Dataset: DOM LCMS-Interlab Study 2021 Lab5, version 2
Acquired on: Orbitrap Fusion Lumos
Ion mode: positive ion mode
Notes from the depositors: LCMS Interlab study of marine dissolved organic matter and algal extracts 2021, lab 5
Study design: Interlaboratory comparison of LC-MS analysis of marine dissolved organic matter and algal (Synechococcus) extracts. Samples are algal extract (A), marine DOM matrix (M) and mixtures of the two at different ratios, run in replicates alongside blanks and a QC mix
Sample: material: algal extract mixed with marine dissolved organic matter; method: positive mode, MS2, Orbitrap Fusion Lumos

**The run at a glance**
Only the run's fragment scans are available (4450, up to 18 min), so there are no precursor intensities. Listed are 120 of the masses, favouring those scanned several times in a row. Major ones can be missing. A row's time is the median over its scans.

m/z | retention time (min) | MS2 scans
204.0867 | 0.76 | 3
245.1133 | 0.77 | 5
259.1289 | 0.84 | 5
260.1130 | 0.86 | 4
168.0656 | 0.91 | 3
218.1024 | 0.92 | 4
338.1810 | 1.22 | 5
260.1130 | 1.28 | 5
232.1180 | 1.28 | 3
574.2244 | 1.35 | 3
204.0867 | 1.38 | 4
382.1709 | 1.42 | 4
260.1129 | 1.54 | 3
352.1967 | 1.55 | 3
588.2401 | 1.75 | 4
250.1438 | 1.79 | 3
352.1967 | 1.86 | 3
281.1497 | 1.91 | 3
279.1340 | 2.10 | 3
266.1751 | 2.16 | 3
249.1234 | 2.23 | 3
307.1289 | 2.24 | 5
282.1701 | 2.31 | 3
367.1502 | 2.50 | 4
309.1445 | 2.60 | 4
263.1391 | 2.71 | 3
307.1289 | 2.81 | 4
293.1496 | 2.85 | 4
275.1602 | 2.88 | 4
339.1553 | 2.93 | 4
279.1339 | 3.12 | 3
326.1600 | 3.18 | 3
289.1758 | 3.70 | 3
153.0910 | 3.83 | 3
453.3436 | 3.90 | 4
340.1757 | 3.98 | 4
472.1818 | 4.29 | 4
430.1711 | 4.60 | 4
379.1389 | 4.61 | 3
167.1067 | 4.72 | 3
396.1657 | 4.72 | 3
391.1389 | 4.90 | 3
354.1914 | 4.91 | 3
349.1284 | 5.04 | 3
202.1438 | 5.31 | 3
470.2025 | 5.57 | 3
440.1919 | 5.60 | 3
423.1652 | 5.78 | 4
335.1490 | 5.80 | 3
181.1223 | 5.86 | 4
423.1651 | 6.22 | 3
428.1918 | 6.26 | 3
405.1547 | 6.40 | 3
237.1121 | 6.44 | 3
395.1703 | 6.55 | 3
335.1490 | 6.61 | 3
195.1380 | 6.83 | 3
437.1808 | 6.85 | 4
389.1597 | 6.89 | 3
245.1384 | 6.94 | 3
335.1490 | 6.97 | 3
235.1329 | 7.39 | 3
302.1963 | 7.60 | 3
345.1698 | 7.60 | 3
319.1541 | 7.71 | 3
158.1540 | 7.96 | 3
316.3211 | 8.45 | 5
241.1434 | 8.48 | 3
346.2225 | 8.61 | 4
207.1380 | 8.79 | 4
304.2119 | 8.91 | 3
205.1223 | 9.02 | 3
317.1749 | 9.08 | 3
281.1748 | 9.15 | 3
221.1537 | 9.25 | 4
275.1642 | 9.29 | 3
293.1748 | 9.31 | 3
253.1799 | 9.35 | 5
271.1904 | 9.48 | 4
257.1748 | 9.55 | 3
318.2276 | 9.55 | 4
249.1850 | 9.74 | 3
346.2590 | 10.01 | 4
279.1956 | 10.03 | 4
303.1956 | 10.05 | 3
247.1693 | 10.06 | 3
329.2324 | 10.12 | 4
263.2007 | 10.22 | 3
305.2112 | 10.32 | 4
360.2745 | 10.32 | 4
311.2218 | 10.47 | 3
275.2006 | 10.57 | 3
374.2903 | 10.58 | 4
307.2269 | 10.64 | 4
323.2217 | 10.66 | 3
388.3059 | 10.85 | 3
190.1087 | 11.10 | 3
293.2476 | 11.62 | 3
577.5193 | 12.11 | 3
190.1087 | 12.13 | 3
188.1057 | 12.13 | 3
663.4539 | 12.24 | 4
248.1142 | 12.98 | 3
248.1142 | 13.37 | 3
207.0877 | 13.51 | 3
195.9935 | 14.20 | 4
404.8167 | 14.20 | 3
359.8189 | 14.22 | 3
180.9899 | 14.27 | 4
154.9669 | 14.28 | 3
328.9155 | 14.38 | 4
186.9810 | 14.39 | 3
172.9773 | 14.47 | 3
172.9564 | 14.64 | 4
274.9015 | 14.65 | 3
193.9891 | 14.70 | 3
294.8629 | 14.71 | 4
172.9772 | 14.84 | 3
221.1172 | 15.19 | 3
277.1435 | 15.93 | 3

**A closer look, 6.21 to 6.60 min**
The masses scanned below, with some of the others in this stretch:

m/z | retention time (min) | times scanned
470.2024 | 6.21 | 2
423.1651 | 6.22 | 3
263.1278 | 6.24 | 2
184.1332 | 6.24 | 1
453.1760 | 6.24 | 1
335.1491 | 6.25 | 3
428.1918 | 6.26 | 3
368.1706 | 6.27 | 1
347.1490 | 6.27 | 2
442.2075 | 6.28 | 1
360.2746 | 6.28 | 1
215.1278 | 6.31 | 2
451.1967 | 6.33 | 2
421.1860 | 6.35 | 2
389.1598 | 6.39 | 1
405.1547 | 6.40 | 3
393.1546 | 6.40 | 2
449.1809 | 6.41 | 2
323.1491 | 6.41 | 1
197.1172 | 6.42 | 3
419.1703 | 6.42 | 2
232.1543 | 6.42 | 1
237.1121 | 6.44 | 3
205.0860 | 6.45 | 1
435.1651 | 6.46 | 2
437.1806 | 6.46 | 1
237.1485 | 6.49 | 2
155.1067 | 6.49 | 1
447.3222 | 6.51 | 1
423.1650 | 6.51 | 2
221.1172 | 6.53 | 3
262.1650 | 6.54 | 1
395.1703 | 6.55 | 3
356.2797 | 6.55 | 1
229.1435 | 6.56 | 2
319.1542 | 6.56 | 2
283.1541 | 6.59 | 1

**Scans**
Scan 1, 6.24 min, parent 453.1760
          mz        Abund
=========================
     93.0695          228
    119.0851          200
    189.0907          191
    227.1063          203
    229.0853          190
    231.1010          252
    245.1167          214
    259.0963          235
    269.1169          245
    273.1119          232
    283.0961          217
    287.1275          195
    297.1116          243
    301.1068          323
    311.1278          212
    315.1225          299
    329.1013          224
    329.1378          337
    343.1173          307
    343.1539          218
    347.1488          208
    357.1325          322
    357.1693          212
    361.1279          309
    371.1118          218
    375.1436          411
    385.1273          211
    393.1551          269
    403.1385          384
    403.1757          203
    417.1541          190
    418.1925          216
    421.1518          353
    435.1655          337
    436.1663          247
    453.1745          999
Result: Ion formula probably C22H29O10+. (p = 0.69).
Fragment ions:
453.1745: C22H29O10+ precursor
417.1541: C22H25O8+ loss of 2 H2O
403.1385: C21H23O8+
385.1273: C21H21O7+
375.1436: C20H23O7+ loss of C2H6O3
371.1118: C20H19O7+
361.1279: C19H21O7+ loss of C3H8O3
357.1693: C21H25O5+ loss of CH4O5
357.1325: C20H21O6+
347.1488: C19H23O6+ loss of C3H6O4
343.1539: C20H23O5+ loss of C2H6O5
343.1173: C19H19O6+
329.1378: C19H21O5+ loss of C3H8O5
315.1225: C18H19O5+ loss of C4H10O5
311.1278: C19H19O4+
301.1068: C17H17O5+ loss of C5H12O5
287.1275: C17H19O4+ loss of C5H10O6
273.1119: C16H17O4+ loss of C6H12O6
269.1169: C17H17O3+ loss of C5H12O7
259.0963: C15H15O4+ loss of C7H14O6
245.1167: C15H17O3+
231.1010: C14H15O3+
229.0853: C14H13O3+
227.1063: C15H15O2+
189.0907: C12H13O2+
119.0851: C9H11+
93.0695: C7H9+

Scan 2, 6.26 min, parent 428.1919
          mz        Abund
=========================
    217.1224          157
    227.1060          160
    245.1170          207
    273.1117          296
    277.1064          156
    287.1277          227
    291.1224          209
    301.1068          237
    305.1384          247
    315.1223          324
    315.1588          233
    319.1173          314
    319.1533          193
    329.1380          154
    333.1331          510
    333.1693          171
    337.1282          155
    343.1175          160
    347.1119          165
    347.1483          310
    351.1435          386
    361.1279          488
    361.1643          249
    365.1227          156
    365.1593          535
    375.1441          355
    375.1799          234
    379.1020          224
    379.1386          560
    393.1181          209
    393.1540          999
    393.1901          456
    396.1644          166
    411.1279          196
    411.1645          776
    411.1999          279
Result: C20H30NO9+; most likely C20H26O9 as [M+NH4]+. No structure assigned. A better scan would help confirm this. (p = 0.93).
Fragment ions:
411.1645: C20H27O9+ loss of NH3
396.1644: C19H26NO8+ loss of CH4O
393.1540: C20H25O8+ loss of H2O + NH3
379.1386: C19H23O8+
365.1593: C19H25O7+ loss of CH5NO2
365.1227: C18H21O8+
361.1279: C19H21O7+
351.1435: C18H23O7+ loss of C2H7NO2
347.1483: C19H23O6+
347.1119: C18H19O7+
343.1175: C19H19O6+
337.1282: C17H21O7+ loss of C3H9NO2
333.1693: C19H25O5+ loss of CH5NO4
333.1331: C18H21O6+
329.1380: C19H21O5+
319.1533: C18H23O5+ loss of C2H7NO4
319.1173: C17H19O6+
315.1588: C19H23O4+
315.1223: C18H19O5+
305.1384: C17H21O5+ loss of C3H9NO4
301.1068: C17H17O5+
291.1224: C16H19O5+ loss of C4H11NO4
287.1277: C17H19O4+
277.1064: C15H17O5+ loss of C5H13NO4
245.1170: C15H17O3+ loss of C5H13NO6
227.1060: C15H15O2+
217.1224: C14H17O2+

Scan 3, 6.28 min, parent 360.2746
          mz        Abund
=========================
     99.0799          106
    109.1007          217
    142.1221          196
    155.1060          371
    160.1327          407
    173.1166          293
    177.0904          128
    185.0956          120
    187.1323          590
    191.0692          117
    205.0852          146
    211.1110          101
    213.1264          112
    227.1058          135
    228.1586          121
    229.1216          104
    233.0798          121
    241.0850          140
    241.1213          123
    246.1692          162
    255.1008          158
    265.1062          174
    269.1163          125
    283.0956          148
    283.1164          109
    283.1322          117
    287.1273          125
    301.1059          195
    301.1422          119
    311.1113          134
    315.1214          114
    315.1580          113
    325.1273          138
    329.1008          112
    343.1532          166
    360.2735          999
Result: Ion formula probably C19H38NO5+. A better scan would help confirm this.

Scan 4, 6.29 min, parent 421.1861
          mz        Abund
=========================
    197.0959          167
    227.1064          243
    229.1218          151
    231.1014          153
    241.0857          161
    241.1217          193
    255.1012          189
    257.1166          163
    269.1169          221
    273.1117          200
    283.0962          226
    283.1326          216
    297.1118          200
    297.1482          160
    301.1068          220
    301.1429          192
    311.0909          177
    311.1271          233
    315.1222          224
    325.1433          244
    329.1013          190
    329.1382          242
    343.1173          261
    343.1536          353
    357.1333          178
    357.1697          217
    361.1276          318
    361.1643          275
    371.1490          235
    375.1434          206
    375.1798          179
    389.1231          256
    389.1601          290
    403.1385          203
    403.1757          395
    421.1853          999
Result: C22H29O8+; most likely C22H28O8 as [M+H]+. No structure assigned. (p = 0.84).
Chance of each structure for C22H28O8 [M+H]+:
15% COC1=C(OC)C(=O)C2(C)C(C1)CC1OC(=O)CC3C(CO)=C(OC)C(=O)C2C13C
85% none of these
Fragment ions:
421.1853: C22H29O8+ precursor
375.1798: C21H27O6+ loss of CH2O2
375.1434: C20H23O7+ loss of C2H6O
371.1490: C21H23O6+
361.1643: C20H25O6+ loss of C2H4O2
361.1276: C19H21O7+ loss of C3H8O
357.1697: C21H25O5+ loss of CH2O2 + H2O
357.1333: C20H21O6+
343.1536: C20H23O5+ loss of C2H6O3
343.1173: C19H19O6+
329.1382: C19H21O5+ loss of C3H8O3
325.1433: C20H21O4+
315.1222: C18H19O5+ loss of C4H10O3
311.1271: C19H19O4+
301.1429: C18H21O4+ loss of C4H8O4
301.1068: C17H17O5+ loss of C5H12O3
297.1482: C19H21O3+ loss of C3H8O5
283.1326: C18H19O3+ loss of C4H10O5
273.1117: C16H17O4+ loss of C6H12O4
269.1169: C17H17O3+ loss of C5H12O5
257.1166: C16H17O3+ loss of C6H12O5
255.1012: C16H15O3+ loss of C6H14O5
241.1217: C16H17O2+ loss of C6H12O6
241.0857: C15H13O3+ loss of C7H16O5
231.1014: C14H15O3+ loss of C8H14O5
229.1218: C15H17O2+ loss of C7H12O6
227.1064: C15H15O2+ loss of C7H14O6
197.0959: C14H13O+

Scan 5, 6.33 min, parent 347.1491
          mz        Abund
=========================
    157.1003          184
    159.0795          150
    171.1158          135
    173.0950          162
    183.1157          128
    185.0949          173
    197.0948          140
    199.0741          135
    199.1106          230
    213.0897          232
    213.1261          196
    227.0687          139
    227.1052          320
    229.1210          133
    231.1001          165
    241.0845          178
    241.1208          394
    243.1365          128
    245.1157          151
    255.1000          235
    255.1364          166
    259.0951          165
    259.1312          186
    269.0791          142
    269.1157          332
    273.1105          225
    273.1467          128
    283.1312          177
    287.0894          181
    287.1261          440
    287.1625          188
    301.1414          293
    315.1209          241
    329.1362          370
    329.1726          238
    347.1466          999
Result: C19H23O6+; most likely C19H22O6 as [M+H]+. No structure assigned. (p = 0.87).
Fragment ions:
347.1466: C19H23O6+ precursor
269.1157: C17H17O3+ loss of C2H6O3
259.0951: C15H15O4+ loss of C4H8O2
255.1364: C17H19O2+ loss of C2H4O4
255.1000: C16H15O3+ loss of C3H8O3
245.1157: C15H17O3+ loss of C4H6O3
243.1365: C16H19O2+ loss of C3H4O4
241.1208: C16H17O2+ loss of C3H6O4
241.0845: C15H13O3+ loss of C4H10O3
231.1001: C14H15O3+ loss of C5H8O3
229.1210: C15H17O2+ loss of C4H6O4
227.1052: C15H15O2+ loss of C4H8O4
213.1261: C15H17O+ loss of C4H6O5
213.0897: C14H13O2+ loss of C5H10O4
199.1106: C14H15O+ loss of C5H8O5
199.0741: C13H11O2+ loss of C6H12O4
197.0948: C14H13O+ loss of C5H10O5
185.0949: C13H13O+ loss of C6H10O5
183.1157: C14H15+ loss of C5H8O6
173.0950: C12H13O+ loss of C7H10O5
171.1158: C13H15+ loss of C6H8O6
159.0795: C11H11O+ loss of C8H12O5
157.1003: C12H13+ loss of C7H10O6

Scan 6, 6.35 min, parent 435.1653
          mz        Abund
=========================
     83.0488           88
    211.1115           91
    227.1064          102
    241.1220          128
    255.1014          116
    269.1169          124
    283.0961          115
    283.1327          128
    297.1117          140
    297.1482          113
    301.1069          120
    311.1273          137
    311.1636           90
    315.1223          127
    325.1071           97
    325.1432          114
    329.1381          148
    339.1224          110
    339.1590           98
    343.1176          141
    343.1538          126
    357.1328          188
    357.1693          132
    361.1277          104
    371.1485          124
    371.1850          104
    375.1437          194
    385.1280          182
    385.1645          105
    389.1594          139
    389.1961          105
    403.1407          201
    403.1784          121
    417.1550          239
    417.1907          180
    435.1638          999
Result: The ion is C22H27O9+. (p = 0.98).
Fragment ions:
435.1638: C22H27O9+ precursor
389.1594: C21H25O7+ loss of CH2O2
385.1280: C21H21O7+
375.1437: C20H23O7+ loss of C2H4O2
371.1485: C21H23O6+ loss of CH2O2 + H2O
361.1277: C19H21O7+ loss of C3H6O2
357.1693: C21H25O5+ loss of CH2O4
357.1328: C20H21O6+ loss of C2H6O3
343.1538: C20H23O5+ loss of C2H4O4
343.1176: C19H19O6+ loss of C3H8O3
339.1590: C21H23O4+ loss of CH4O5
339.1224: C20H19O5+
329.1381: C19H21O5+ loss of C3H6O4
325.1432: C20H21O4+ loss of C2H6O5
325.1071: C19H17O5+
315.1223: C18H19O5+ loss of C4H8O4
311.1636: C20H23O3+ loss of C2H4O6
311.1273: C19H19O4+ loss of C3H8O5
301.1069: C17H17O5+ loss of C5H10O4
297.1482: C19H21O3+ loss of C3H6O6
297.1117: C18H17O4+ loss of C4H10O5
283.1327: C18H19O3+ loss of C4H8O6
283.0961: C17H15O4+ loss of C5H12O5
269.1169: C17H17O3+ loss of C5H10O6
255.1014: C16H15O3+ loss of C6H12O6
241.1220: C16H17O2+ loss of C6H10O7
227.1064: C15H15O2+
211.1115: C15H15O+
83.0488: C5H7O+

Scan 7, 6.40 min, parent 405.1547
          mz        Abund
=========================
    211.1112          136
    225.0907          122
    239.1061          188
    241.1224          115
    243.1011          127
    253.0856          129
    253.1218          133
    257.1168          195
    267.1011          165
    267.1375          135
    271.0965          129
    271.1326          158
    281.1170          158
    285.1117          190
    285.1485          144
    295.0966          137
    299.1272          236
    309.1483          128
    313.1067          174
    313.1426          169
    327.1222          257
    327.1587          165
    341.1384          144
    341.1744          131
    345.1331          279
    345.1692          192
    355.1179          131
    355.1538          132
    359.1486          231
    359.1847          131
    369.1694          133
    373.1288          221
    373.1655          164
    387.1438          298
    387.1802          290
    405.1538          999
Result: C21H25O8+; most likely C21H24O8 as [M+H]+. No structure assigned. (p = 0.81).
Fragment ions:
405.1538: C21H25O8+ precursor
387.1438: C21H23O7+ loss of H2O
359.1486: C20H23O6+ loss of CH2O2
345.1331: C19H21O6+ loss of C2H4O2
341.1384: C20H21O5+ loss of CH2O2 + H2O
327.1587: C20H23O4+ loss of CH2O4
327.1222: C19H19O5+ loss of C2H6O3
313.1426: C19H21O4+ loss of C2H4O4
313.1067: C18H17O5+ loss of C3H8O3
309.1483: C20H21O3+ loss of CH4O5
299.1272: C18H19O4+ loss of C3H6O4
295.0966: C18H15O4+
285.1485: C18H21O3+ loss of C3H4O5
285.1117: C17H17O4+ loss of C4H8O4
281.1170: C18H17O3+ loss of C3H8O5
271.1326: C17H19O3+ loss of C4H6O5
271.0965: C16H15O4+ loss of C5H10O4
267.1375: C18H19O2+ loss of C3H6O6
267.1011: C17H15O3+ loss of C4H10O5
257.1168: C16H17O3+ loss of C5H8O5
253.1218: C17H17O2+ loss of C4H8O6
253.0856: C16H13O3+ loss of C5H12O5
243.1011: C15H15O3+ loss of C6H10O5
241.1224: C16H17O2+ loss of C5H8O6
239.1061: C16H15O2+ loss of C5H10O6
225.0907: C15H13O2+ loss of C6H12O6
211.1112: C15H15O+ loss of C6H10O7

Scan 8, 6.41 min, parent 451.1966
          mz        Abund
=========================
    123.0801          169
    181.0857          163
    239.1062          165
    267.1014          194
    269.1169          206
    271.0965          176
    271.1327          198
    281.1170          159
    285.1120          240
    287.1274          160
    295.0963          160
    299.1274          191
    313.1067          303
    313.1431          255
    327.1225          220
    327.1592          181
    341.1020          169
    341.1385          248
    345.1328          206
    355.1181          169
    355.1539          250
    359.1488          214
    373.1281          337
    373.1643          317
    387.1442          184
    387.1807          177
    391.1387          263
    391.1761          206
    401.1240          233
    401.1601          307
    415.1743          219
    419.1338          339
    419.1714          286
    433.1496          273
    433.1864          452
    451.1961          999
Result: The ion is C23H31O9+. (p = 0.98).
Fragment ions:
451.1961: C23H31O9+ precursor
415.1743: C23H27O7+ loss of 2 H2O
391.1387: C20H23O8+ loss of C3H8O
373.1643: C21H25O6+ loss of C2H6O3
373.1281: C20H21O7+
359.1488: C20H23O6+ loss of C3H8O3
355.1539: C21H23O5+
345.1328: C19H21O6+ loss of C4H10O3
341.1385: C20H21O5+
327.1592: C20H23O4+ loss of C3H8O5
313.1431: C19H21O4+ loss of C4H10O5
299.1274: C18H19O4+ loss of C5H12O5
287.1274: C17H19O4+ loss of C6H12O5
285.1120: C17H17O4+ loss of C6H14O5
271.1327: C17H19O3+ loss of C6H12O6
271.0965: C16H15O4+ loss of C7H16O5
269.1169: C17H17O3+ loss of C6H14O6
239.1062: C16H15O2+
181.0857: C10H13O3+
123.0801: C8H11O+

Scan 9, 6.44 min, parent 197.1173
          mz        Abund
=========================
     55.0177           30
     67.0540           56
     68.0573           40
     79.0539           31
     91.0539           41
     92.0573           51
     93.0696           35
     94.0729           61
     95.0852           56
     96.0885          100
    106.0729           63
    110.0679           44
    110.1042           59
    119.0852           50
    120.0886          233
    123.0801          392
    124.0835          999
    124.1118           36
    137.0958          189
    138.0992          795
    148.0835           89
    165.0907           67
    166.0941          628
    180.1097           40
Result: The ion is C11H17O3+. A better scan would help confirm this. Some main peaks are unassigned, so the spectrum may be mixed.

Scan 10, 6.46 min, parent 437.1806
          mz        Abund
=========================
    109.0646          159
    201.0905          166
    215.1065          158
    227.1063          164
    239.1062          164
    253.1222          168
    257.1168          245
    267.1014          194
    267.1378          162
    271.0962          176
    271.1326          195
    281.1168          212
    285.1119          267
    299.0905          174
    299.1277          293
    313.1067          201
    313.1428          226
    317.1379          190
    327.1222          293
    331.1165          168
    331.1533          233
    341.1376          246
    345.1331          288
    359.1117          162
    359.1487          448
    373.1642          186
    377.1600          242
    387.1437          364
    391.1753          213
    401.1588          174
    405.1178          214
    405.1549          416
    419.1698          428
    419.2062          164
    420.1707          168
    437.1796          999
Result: C22H29O9+; most likely C22H28O9 as [M+H]+. No structure assigned. (p = 0.88).
Fragment ions:
437.1796: C22H29O9+ precursor
419.1698: C22H27O8+ loss of H2O
401.1588: C22H25O7+ loss of 2 H2O
391.1753: C21H27O7+ loss of CH2O2
387.1437: C21H23O7+
373.1642: C21H25O6+ loss of CH2O2 + H2O
359.1487: C20H23O6+ loss of C2H6O3
359.1117: C19H19O7+
345.1331: C19H21O6+ loss of C3H8O3
341.1376: C20H21O5+
331.1533: C19H23O5+ loss of C3H6O4
331.1165: C18H19O6+ loss of C4H10O3
327.1222: C19H19O5+
317.1379: C18H21O5+ loss of C4H8O4
313.1428: C19H21O4+ loss of C3H8O5
299.1277: C18H19O4+ loss of C4H10O5
285.1119: C17H17O4+ loss of C5H12O5
271.1326: C17H19O3+ loss of C5H10O6
271.0962: C16H15O4+ loss of C6H14O5
267.1378: C18H19O2+ loss of C4H10O7
257.1168: C16H17O3+ loss of C6H12O6
253.1222: C17H17O2+ loss of C5H12O7
239.1062: C16H15O2+ loss of C6H14O7
227.1063: C15H15O2+
215.1065: C14H15O2+
201.0905: C13H13O2+
109.0646: C7H9O+

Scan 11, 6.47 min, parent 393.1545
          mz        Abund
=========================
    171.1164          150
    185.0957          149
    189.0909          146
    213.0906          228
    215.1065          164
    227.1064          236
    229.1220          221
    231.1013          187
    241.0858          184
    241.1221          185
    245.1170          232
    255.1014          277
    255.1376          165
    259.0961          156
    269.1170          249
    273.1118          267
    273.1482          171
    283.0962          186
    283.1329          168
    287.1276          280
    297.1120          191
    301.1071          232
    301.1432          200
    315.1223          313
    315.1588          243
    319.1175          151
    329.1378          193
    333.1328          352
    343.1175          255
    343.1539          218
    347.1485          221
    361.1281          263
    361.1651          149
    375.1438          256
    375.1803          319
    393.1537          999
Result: C20H25O8+; most likely C20H24O8 as [M+H]+. No structure assigned. (p = 0.86).
Fragment ions:
393.1537: C20H25O8+ precursor
375.1438: C20H23O7+ loss of H2O
361.1281: C19H21O7+ loss of CH4O
347.1485: C19H23O6+ loss of CH2O2
343.1175: C19H19O6+
333.1328: C18H21O6+ loss of C2H4O2
329.1378: C19H21O5+ loss of CH2O2 + H2O
319.1175: C17H19O6+ loss of C3H6O2
315.1588: C19H23O4+ loss of CH2O4
315.1223: C18H19O5+ loss of C2H6O3
301.1432: C18H21O4+ loss of C2H4O4
301.1071: C17H17O5+ loss of C3H8O3
297.1120: C18H17O4+
287.1276: C17H19O4+ loss of C3H6O4
283.1329: C18H19O3+ loss of C2H6O5
283.0962: C17H15O4+
273.1482: C17H21O3+ loss of C3H4O5
273.1118: C16H17O4+ loss of C4H8O4
269.1170: C17H17O3+ loss of C3H8O5
259.0961: C15H15O4+ loss of C5H10O4
255.1376: C17H19O2+ loss of C3H6O6
255.1014: C16H15O3+ loss of C4H10O5
245.1170: C15H17O3+ loss of C5H8O5
241.1221: C16H17O2+ loss of C4H8O6
241.0858: C15H13O3+ loss of C5H12O5
231.1013: C14H15O3+ loss of C6H10O5
229.1220: C15H17O2+ loss of C5H8O6
227.1064: C15H15O2+ loss of C5H10O6
215.1065: C14H15O2+ loss of C6H10O6
213.0906: C14H13O2+ loss of C6H12O6
189.0909: C12H13O2+
185.0957: C13H13O+
171.1164: C13H15+

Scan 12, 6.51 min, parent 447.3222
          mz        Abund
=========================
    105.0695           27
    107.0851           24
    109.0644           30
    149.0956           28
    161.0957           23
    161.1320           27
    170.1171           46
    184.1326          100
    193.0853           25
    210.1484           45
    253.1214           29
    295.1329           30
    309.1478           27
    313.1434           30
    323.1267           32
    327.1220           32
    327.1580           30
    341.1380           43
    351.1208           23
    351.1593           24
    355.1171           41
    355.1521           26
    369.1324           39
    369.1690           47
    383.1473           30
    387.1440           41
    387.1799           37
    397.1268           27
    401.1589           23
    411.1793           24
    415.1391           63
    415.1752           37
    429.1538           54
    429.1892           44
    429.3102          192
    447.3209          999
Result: Ion formula probably C26H43N2O4+. A better scan would help confirm this.

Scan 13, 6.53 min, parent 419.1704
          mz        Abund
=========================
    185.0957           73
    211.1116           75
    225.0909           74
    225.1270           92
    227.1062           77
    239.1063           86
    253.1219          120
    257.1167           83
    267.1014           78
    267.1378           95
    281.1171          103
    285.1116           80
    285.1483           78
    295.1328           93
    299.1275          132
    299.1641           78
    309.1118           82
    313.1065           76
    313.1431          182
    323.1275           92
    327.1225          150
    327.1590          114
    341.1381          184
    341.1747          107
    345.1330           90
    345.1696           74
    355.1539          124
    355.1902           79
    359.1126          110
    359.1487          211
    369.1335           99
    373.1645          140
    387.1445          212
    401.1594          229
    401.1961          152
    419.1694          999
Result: Comes out with scan 10, and the two masses fit one molecule, C22H28O9, as [M+H]+ there and [M+H-H2O]+ here. So this ion is probably C22H27O8+.
Fragment ions:
419.1694: C22H27O8+ precursor
401.1594: C22H25O7+ loss of H2O
373.1645: C21H25O6+ loss of CH2O2
369.1335: C21H21O6+
359.1487: C20H23O6+ loss of C2H4O2
359.1126: C19H19O7+ loss of C3H8O
355.1539: C21H23O5+ loss of CH2O2 + H2O
345.1696: C20H25O5+ loss of C2H2O3
345.1330: C19H21O6+ loss of C3H6O2
341.1747: C21H25O4+ loss of CH2O4
341.1381: C20H21O5+ loss of C2H6O3
327.1590: C20H23O4+ loss of C2H4O4
327.1225: C19H19O5+ loss of C3H8O3
323.1275: C20H19O4+
313.1431: C19H21O4+ loss of C3H6O4
313.1065: C18H17O5+ loss of C4H10O3
309.1118: C19H17O4+
299.1641: C19H23O3+ loss of C3H4O5
299.1275: C18H19O4+ loss of C4H8O4
295.1328: C19H19O3+ loss of C3H8O5
285.1483: C18H21O3+ loss of C4H6O5
285.1116: C17H17O4+ loss of C5H10O4
281.1171: C18H17O3+ loss of C4H10O5
267.1378: C18H19O2+ loss of C4H8O6
267.1014: C17H15O3+ loss of C5H12O5
257.1167: C16H17O3+ loss of C6H10O5
253.1219: C17H17O2+ loss of C5H10O6
239.1063: C16H15O2+ loss of C6H12O6
227.1062: C15H15O2+ loss of C7H12O6
225.1270: C16H17O+ loss of C6H10O7
225.0909: C15H13O2+ loss of C7H14O6
211.1116: C15H15O+
185.0957: C13H13O+

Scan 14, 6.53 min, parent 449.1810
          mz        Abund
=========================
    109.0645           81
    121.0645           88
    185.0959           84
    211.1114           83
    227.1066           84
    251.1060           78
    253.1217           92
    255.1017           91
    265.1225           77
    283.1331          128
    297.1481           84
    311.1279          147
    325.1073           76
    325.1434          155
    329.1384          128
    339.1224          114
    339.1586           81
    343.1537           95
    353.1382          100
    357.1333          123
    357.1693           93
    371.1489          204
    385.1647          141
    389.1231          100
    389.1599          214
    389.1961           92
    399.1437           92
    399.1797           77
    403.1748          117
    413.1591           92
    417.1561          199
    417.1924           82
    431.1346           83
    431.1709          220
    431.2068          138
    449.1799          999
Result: The ion is C23H29O9+. (p = 0.99).
Fragment ions:
449.1799: C23H29O9+ precursor
413.1591: C23H25O7+ loss of 2 H2O
403.1748: C22H27O7+ loss of CH2O2
399.1437: C22H23O7+
389.1231: C20H21O8+ loss of C3H8O
385.1647: C22H25O6+ loss of CH2O2 + H2O
371.1489: C21H23O6+ loss of C2H6O3
357.1693: C21H25O5+ loss of C2H4O4
357.1333: C20H21O6+ loss of C3H8O3
353.1382: C21H21O5+
343.1537: C20H23O5+ loss of C3H6O4
339.1586: C21H23O4+ loss of C2H6O5
339.1224: C20H19O5+
329.1384: C19H21O5+ loss of C4H8O4
325.1434: C20H21O4+ loss of C3H8O5
311.1279: C19H19O4+ loss of C4H10O5
297.1481: C19H21O3+ loss of C4H8O6
283.1331: C18H19O3+ loss of C5H10O6
265.1225: C18H17O2+ loss of C5H12O7
255.1017: C16H15O3+ loss of C7H14O6
253.1217: C17H17O2+ loss of C6H12O7
251.1060: C17H15O2+ loss of C6H14O7
227.1066: C15H15O2+
211.1114: C15H15O+
185.0959: C13H13O+
121.0645: C8H9O+
109.0645: C7H9O+

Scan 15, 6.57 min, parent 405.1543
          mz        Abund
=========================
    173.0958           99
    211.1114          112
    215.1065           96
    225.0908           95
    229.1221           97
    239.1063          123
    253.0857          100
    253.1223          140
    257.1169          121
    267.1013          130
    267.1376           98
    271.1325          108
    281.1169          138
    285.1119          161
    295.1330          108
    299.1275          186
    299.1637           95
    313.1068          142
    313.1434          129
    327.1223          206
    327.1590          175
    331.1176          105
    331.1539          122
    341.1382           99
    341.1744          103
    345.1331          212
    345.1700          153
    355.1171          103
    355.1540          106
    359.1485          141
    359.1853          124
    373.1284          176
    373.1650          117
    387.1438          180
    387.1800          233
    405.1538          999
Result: The ion is C21H25O8+. (p = 1.00).
Fragment ions:
405.1538: C21H25O8+ precursor
387.1438: C21H23O7+ loss of H2O
373.1284: C20H21O7+ loss of CH4O
359.1485: C20H23O6+ loss of CH2O2
355.1171: C20H19O6+
345.1331: C19H21O6+ loss of C2H4O2
341.1382: C20H21O5+ loss of CH2O2 + H2O
331.1539: C19H23O5+ loss of C2H2O3
331.1176: C18H19O6+ loss of C3H6O2
327.1590: C20H23O4+ loss of CH2O4
327.1223: C19H19O5+ loss of C2H6O3
313.1434: C19H21O4+ loss of C2H4O4
313.1068: C18H17O5+ loss of C3H8O3
299.1637: C19H23O3+ loss of C2H2O5
299.1275: C18H19O4+ loss of C3H6O4
295.1330: C19H19O3+ loss of C2H6O5
285.1119: C17H17O4+ loss of C4H8O4
281.1169: C18H17O3+ loss of C3H8O5
271.1325: C17H19O3+ loss of C4H6O5
267.1376: C18H19O2+ loss of C3H6O6
267.1013: C17H15O3+ loss of C4H10O5
257.1169: C16H17O3+ loss of C5H8O5
253.1223: C17H17O2+ loss of C4H8O6
253.0857: C16H13O3+ loss of C5H12O5
239.1063: C16H15O2+ loss of C5H10O6
229.1221: C15H17O2+ loss of C6H8O6
225.0908: C15H13O2+ loss of C6H12O6
215.1065: C14H15O2+ loss of C7H10O6
211.1114: C15H15O+ loss of C6H10O7
173.0958: C12H13O+

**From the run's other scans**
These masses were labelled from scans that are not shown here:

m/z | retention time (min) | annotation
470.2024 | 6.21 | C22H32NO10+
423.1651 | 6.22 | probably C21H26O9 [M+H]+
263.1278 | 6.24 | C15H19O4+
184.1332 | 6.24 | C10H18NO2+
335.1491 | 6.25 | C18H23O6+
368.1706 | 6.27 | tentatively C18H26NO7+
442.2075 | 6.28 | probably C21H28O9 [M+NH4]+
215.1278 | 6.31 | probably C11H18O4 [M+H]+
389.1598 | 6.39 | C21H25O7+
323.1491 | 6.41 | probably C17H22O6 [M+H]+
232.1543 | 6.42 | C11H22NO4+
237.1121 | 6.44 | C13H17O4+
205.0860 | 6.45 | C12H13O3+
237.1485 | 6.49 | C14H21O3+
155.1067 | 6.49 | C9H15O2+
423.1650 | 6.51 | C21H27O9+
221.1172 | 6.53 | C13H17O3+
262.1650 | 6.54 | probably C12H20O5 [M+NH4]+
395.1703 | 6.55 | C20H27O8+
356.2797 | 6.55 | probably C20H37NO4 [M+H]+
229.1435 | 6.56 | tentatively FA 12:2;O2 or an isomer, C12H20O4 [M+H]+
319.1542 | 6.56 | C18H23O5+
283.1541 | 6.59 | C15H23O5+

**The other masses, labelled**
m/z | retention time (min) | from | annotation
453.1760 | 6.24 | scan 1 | tentatively C22H29O10+
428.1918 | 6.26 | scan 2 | probably C20H26O9 [M+NH4]+
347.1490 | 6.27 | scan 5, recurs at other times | probably C19H22O6 [M+H]+ (perhaps background, or a peak's tail)
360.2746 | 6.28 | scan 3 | tentatively C19H38NO5+
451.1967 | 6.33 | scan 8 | C23H31O9+
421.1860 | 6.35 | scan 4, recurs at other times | probably C22H28O8 [M+H]+ (perhaps background, or a peak's tail)
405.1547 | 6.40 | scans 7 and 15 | probably C21H24O8 [M+H]+
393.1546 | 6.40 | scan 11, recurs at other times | probably C20H24O8 [M+H]+ (perhaps background, or a peak's tail)
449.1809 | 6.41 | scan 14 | C23H29O9+
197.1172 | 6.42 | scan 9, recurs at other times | probably C11H17O3+ (the spectrum may be mixed) (perhaps background, or a peak's tail)
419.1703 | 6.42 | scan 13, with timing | probably [M+H-H2O]+ of the molecule that gives 437.1806 (C22H28O9)
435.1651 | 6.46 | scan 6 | C22H27O9+
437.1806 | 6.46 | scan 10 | probably C22H28O9 [M+H]+
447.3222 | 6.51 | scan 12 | tentatively C26H43N2O4+

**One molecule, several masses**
- At 6.46 min, 2 masses probably come from one molecule, C22H28O9: 437.1806 [M+H]+ and 419.1703 [M+H-H2O]+.